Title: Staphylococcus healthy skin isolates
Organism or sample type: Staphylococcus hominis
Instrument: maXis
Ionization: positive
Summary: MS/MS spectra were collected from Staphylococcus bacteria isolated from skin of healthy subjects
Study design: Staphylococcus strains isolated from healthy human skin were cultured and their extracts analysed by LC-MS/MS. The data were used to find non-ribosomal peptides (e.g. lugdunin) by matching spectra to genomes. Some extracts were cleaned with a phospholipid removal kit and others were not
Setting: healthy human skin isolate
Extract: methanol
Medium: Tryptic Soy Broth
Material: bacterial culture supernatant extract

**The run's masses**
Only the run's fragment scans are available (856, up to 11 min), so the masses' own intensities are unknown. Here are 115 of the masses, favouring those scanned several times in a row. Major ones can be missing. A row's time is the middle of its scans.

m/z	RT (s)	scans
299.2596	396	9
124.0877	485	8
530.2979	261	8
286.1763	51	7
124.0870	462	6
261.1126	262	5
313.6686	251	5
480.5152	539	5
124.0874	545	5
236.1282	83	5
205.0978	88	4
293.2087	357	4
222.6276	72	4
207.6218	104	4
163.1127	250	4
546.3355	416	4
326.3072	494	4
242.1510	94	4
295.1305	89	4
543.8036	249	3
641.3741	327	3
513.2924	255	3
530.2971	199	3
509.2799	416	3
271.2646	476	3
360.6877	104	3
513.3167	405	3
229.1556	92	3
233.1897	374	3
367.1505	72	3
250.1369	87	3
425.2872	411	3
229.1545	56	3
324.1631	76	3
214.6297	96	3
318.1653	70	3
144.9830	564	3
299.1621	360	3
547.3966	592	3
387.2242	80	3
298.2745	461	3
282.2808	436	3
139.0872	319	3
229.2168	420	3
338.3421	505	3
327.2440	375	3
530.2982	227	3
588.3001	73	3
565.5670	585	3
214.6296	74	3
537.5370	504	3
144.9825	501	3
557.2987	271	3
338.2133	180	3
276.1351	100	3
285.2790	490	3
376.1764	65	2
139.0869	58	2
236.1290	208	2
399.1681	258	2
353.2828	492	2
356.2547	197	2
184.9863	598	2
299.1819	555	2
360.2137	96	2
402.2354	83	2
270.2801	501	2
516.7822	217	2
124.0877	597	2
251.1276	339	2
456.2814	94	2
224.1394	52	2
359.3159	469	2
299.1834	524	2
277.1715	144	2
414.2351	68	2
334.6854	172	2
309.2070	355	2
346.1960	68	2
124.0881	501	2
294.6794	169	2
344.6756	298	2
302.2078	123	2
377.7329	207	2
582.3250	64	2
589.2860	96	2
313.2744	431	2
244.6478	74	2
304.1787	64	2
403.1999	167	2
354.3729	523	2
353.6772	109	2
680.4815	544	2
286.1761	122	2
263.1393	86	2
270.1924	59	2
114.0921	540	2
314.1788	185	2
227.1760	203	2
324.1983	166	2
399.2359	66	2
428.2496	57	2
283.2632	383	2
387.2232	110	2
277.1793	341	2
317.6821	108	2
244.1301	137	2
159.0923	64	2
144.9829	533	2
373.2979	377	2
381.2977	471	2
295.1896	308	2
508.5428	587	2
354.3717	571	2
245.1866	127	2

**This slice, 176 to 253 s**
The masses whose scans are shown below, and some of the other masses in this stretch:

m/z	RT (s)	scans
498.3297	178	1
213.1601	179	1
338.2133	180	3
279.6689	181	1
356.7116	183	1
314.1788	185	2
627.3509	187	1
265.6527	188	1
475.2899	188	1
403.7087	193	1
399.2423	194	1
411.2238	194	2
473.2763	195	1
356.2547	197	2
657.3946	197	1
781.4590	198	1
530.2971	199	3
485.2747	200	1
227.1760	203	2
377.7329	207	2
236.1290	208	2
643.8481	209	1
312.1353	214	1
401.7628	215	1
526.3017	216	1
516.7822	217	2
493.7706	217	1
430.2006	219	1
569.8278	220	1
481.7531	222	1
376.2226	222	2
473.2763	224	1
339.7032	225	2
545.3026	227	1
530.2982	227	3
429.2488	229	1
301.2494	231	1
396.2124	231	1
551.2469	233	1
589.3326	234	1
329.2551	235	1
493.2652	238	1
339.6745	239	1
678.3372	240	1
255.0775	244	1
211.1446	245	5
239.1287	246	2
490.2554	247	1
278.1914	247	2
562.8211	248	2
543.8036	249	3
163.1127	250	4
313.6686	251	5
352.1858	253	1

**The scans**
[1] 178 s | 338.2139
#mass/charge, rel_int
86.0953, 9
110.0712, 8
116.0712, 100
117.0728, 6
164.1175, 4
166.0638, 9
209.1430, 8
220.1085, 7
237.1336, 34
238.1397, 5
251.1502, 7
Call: Candidate ion formulas, none certain: C15H32NO7+ 0.51. Top candidate: [M+H]+ of C15H31NO7. Under C15H32NO7+: assigned product ions: 251.1502 C11H23O6+, 237.1336 C10H21O6+, 116.0712 C5H10NO2+, 86.0953 C5H12N+.

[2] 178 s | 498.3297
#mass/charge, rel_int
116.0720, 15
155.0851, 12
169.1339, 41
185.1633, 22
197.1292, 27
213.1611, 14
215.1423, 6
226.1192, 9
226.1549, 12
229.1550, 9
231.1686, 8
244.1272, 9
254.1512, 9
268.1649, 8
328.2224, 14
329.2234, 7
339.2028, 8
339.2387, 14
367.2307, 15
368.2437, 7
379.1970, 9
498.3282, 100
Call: Ion C24H44N5O6+, likely [M+H]+ of C24H43N5O6; structure open. (p = 0.73).
Peak formulas, by exact mass:
m/z 116.0720 C5H10NO2+
m/z 155.0851 C12H11+
m/z 169.1339 C9H17N2O+
m/z 197.1292 C10H17N2O2+
m/z 215.1423 C15H19O+
m/z 226.1192 C10H16N3O3+
m/z 226.1549 C11H20N3O2+
m/z 229.1550 C11H21N2O3+
m/z 231.1686 C11H23N2O3+
m/z 268.1649 C13H22N3O3+
m/z 367.2307 C18H31N4O4+ loss of C6H13NO2
m/z 498.3282 precursor

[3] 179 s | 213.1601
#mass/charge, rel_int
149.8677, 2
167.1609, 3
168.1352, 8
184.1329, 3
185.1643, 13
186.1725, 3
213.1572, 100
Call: Best ion formula, uncertain: C11H21N2O2+. (p = 0.66).
Peak formulas, by exact mass:
m/z 184.1329 C10H18NO2+ loss of CH3N
m/z 185.1643 C10H21N2O+ loss of CO
m/z 213.1572 precursor

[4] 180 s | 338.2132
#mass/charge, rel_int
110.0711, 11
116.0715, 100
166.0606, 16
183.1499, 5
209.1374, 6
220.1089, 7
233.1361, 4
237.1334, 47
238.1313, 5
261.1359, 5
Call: Low-mass fragments fit 116.0715 C5H10NO2+. Candidate ion formulas, none certain: C15H32NO7+ 0.09.

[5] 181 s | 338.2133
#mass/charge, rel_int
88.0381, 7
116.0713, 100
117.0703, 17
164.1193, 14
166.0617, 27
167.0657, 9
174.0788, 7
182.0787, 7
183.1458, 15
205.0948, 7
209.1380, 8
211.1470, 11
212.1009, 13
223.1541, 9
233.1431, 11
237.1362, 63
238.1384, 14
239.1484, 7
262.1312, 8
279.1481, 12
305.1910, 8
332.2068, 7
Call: Low-mass fragments fit 116.0713 C5H10NO2+, 88.0381 C3H6NO2+.

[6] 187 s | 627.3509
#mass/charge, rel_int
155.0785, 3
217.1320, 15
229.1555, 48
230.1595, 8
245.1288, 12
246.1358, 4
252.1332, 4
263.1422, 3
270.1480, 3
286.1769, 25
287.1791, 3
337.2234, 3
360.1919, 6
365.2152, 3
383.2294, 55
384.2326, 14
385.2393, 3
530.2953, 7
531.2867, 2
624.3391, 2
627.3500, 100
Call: Best ion formula, uncertain: C32H47N6O7+. This scan alone may not settle the call. (p = 0.73).
Chance of each structure for C32H46N6O7 [M+H]+:
Isoleucine, L-prolyl-phenylalanyl-prolylglycyl-prolyl-, CCC(C)C(NC(=O)C1CCCN1C(=O)CNC(=O)C1CCCN1C(=O)C(Cc1ccccc1)NC(=O)C1CCCN1)C(=O)O: 24%
none of these: 76%
Peak formulas, by exact mass:
m/z 217.1320 C13H17N2O+
m/z 229.1555 C11H21N2O3+
m/z 245.1288 C14H17N2O2+
m/z 252.1332 C12H18N3O3+
m/z 263.1422 C19H19O+
m/z 270.1480 C17H20NO2+
m/z 530.2953 C27H40N5O6+ loss of C5H7NO
m/z 627.3500 precursor

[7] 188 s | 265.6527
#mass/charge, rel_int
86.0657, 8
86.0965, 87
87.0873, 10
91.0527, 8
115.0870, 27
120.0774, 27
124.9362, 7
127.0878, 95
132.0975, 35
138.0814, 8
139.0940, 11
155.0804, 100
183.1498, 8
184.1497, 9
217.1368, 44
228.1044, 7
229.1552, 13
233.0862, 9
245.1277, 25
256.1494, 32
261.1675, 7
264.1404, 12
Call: No annotation.

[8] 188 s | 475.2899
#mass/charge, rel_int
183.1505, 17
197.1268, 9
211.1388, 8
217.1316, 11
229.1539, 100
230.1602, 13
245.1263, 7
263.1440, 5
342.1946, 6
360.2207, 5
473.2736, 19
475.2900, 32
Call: Best ion formula, uncertain: C23H40N4NaO5+. Another ion of the same compound would help confirm this. (p = 0.59).
Peak formulas, by exact mass:
m/z 183.1505 C10H19N2O+
m/z 211.1388 C6H19N4O4+
m/z 360.2207 C21H30NO4+
m/z 475.2900 precursor

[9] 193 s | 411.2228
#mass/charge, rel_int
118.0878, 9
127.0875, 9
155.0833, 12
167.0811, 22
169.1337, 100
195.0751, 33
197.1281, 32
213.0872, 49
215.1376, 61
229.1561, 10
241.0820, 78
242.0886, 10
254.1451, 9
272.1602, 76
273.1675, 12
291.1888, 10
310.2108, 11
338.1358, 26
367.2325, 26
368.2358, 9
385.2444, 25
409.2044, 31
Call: Mass differences fit CO2 to 367.2325. Low-mass fragments fit 118.0878 C5H12NO2+.

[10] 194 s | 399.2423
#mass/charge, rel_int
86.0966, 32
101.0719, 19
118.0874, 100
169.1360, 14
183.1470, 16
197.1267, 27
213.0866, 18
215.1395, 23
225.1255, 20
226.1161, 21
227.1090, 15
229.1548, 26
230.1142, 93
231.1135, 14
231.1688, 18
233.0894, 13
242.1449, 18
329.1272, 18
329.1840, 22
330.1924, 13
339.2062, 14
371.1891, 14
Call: Low-mass fragments fit 118.0874 C5H12NO2+, 101.0719 C4H9N2O+, 86.0966 C5H12N+. Candidate ion formulas, none certain: C19H32N6NaO2+ 0.23.

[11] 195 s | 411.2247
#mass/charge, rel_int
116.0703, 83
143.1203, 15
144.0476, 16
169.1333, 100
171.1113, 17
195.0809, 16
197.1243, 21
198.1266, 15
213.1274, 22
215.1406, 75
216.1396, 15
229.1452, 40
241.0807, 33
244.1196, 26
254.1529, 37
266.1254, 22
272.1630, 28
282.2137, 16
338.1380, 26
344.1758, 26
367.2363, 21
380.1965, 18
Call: Mass differences fit CO2 to 367.2363. Low-mass fragments fit 116.0703 C5H10NO2+.

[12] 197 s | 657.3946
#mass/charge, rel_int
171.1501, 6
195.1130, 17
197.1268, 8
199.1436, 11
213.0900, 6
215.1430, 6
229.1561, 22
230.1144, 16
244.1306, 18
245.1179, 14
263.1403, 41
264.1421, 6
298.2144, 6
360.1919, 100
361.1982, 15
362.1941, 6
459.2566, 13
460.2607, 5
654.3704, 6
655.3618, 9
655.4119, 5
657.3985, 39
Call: Best ion formula, uncertain: C34H53N6O7+. (p = 0.59).
Chance of each structure for C34H52N6O7 [M+H]+:
CC(C)C(N)C(=O)NC(C(=O)NC(C(=O)N1CCCC1C(=O)N1CCCC1C(=O)NC(Cc1ccccc1)C(=O)O)C(C)C)C(C)C: 31%
none of these: 69%
Peak formulas, by exact mass:
m/z 171.1501 C9H19N2O+
m/z 195.1130 C10H15N2O2+
m/z 199.1436 C10H19N2O2+
m/z 215.1430 C15H19O+
m/z 230.1144 C9H16N3O4+
m/z 657.3985 precursor

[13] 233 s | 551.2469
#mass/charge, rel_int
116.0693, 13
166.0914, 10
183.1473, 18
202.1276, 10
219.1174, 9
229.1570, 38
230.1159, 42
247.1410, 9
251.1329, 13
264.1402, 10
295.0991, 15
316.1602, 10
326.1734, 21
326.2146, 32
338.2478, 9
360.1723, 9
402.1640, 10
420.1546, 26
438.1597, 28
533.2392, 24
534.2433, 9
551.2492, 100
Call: Mass differences fit H2O to 533.2392. Low-mass fragments fit 116.0693 C5H10NO2+.

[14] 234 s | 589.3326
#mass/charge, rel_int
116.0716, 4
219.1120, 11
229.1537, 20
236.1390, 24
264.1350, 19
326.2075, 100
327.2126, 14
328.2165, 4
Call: Ion C29H45N6O7+, likely [M+H]+ of C29H44N6O7; structure open. (p = 0.85).
Peak formulas, by exact mass:
m/z 116.0716 C5H10NO2+
m/z 219.1120 C12H15N2O2+
m/z 229.1537 C11H21N2O3+
m/z 236.1390 C12H18N3O2+

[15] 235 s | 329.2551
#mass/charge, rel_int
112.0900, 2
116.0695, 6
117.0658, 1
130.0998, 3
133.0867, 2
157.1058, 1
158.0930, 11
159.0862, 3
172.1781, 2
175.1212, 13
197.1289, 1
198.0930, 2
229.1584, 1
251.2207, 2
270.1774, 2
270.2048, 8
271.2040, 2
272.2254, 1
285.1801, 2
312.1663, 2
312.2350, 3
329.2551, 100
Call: Ion C16H33N4O3+, likely [M+H]+ of C16H32N4O3; structure open. (p = 0.75). Likely class: Carboxylic acids and derivatives.
Chance of each structure for C16H32N4O3 [M+H]+:
C10:0 N-Acyl Arginine, CCCCCCCCCC(=O)NC(CCCNC(=N)N)C(=O)O (in silico): 11%
none of these: 89%
Peak formulas, by exact mass:
m/z 116.0695 C5H10NO2+
m/z 117.0658 C4H9N2O2+
m/z 158.0930 C6H12N3O2+ loss of C10H21NO
m/z 159.0862 C5H11N4O2+ loss of C11H22O
m/z 175.1212 C11H15N2+
m/z 197.1289 C10H17N2O2+ loss of C6H16N2O
m/z 251.2207 C14H27N4+ loss of C2H6O3
m/z 270.2048 C15H28NO3+ loss of CH5N3
m/z 271.2040 C14H27N2O3+ loss of C2H6N2
m/z 329.2551 precursor

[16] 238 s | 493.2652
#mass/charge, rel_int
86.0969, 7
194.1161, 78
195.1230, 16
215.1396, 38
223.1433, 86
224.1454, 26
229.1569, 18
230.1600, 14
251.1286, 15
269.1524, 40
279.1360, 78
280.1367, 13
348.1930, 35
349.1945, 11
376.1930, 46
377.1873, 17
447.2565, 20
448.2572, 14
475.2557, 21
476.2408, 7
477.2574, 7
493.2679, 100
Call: Ion C24H37N4O7+, likely [M+H]+ of C24H36N4O7; structure open. (p = 0.83).
Peak formulas, by exact mass:
m/z 86.0969 C5H12N+
m/z 194.1161 C11H16NO2+
m/z 215.1396 C10H19N2O3+
m/z 223.1433 C12H19N2O2+
m/z 279.1360 C14H19N2O4+
m/z 377.1873 C23H25N2O3+
m/z 447.2565 C23H35N4O5+ loss of CH2O2
m/z 475.2557 C24H35N4O6+ loss of H2O
m/z 476.2408 C24H34N3O7+ loss of NH3
m/z 493.2679 precursor

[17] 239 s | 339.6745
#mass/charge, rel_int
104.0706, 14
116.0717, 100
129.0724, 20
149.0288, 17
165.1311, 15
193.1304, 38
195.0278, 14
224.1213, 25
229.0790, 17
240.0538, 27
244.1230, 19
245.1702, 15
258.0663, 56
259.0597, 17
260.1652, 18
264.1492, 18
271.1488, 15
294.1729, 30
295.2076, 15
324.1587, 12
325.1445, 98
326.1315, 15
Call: Low-mass fragments fit 116.0717 C5H10NO2+, 104.0706 C4H10NO2+.

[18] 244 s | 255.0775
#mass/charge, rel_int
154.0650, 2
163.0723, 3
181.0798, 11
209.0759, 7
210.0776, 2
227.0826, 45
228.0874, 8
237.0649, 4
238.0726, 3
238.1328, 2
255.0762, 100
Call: Ion C14H11N2O3+, likely [M+H]+ of C14H10N2O3; structure open. This scan alone may not settle the call. (p = 0.93).
Chance of each structure for C14H10N2O3 [M+H]+:
9H-Pyrido(3,4-b)indole-3-carboxylic acid, 1-acetyl-, CC(=O)c1nc(C(=O)O)cc2c1[nH]c1ccccc12: 13%
O=C(O)c1cc2c([nH]c3ccccc32)c(C=CO)n1 (in silico): 4%
5-methyl-4-oxo-1H-1,10-phenanthroline-2-carboxylic acid, Cc1cc2cccnc2c2[nH]c(C(=O)O)cc(=O)c12: 3%
none of these: 80%
Peak formulas, by exact mass:
m/z 154.0650 C11H8N+ loss of C3H3NO3
m/z 227.0826 C13H11N2O2+ loss of CO
m/z 237.0649 C14H9N2O2+ loss of H2O
m/z 255.0762 precursor

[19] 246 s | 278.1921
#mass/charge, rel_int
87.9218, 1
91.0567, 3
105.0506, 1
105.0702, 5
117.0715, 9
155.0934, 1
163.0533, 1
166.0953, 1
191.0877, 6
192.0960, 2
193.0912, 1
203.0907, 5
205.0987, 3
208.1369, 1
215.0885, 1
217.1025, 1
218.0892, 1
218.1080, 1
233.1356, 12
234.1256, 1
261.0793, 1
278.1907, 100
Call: Composition C20H24N+; not identified further. This scan alone may not settle the call.

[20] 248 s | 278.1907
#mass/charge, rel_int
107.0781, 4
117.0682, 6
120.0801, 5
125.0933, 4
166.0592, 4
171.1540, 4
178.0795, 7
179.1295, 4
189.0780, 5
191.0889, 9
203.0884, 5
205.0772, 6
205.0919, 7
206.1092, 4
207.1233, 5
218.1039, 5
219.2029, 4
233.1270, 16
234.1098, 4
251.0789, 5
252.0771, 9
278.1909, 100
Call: Composition C20H24N+; not identified further. This scan alone may not settle the call.

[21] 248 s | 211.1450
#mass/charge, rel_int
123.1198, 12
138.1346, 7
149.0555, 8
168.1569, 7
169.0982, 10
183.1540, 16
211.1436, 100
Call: Composition C11H19N2O2+; not identified further. This scan alone may not settle the call.

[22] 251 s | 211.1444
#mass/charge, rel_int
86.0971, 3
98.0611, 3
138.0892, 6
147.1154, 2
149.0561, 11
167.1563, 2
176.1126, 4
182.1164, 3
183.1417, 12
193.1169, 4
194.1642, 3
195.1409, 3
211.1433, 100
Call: Best ion formula, uncertain: C11H19N2O2+. This scan alone may not settle the call.

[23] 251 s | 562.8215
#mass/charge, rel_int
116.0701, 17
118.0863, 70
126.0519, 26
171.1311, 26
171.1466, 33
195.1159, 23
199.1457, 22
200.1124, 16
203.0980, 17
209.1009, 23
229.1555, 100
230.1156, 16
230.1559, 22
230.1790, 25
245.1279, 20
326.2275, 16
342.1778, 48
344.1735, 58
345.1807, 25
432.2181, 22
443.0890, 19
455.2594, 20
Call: Low-mass fragments fit 118.0863 C5H12NO2+, 116.0701 C5H10NO2+.

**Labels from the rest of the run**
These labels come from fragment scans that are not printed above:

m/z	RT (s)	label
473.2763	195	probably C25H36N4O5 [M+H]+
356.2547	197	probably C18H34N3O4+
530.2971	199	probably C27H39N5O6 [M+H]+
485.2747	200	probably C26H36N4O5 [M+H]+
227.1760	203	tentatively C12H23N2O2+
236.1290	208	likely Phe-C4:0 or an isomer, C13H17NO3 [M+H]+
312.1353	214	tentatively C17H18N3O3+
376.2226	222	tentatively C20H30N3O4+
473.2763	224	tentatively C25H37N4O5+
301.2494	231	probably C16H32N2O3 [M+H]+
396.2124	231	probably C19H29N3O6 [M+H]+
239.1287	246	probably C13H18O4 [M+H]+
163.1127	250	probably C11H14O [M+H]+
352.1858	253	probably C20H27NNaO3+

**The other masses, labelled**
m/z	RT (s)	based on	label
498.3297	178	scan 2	probably C24H43N5O6 [M+H]+
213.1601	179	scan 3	tentatively C11H21N2O2+
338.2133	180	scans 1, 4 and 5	unknown
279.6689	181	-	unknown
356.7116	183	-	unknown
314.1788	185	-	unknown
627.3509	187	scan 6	tentatively C32H47N6O7+
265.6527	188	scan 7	unknown
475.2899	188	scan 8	tentatively C23H40N4NaO5+
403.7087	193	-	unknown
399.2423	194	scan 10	unknown
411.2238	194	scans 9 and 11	unknown
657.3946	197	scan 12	tentatively C34H53N6O7+
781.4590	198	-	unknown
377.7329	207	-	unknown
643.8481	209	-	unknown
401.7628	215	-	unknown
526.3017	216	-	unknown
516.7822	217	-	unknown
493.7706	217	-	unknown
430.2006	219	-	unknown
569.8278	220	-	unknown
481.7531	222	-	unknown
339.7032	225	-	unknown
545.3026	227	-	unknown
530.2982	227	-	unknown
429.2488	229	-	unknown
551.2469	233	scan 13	unknown
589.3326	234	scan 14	probably C29H44N6O7 [M+H]+
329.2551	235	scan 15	probably C16H32N4O3 [M+H]+
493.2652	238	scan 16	probably C24H36N4O7 [M+H]+
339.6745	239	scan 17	unknown
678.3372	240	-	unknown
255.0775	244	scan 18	probably C14H10N2O3 [M+H]+
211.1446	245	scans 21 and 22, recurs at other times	probably C11H19N2O2+ (perhaps background, or a peak's tail)
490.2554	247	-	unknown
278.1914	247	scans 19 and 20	probably C20H24N+
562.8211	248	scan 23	unknown
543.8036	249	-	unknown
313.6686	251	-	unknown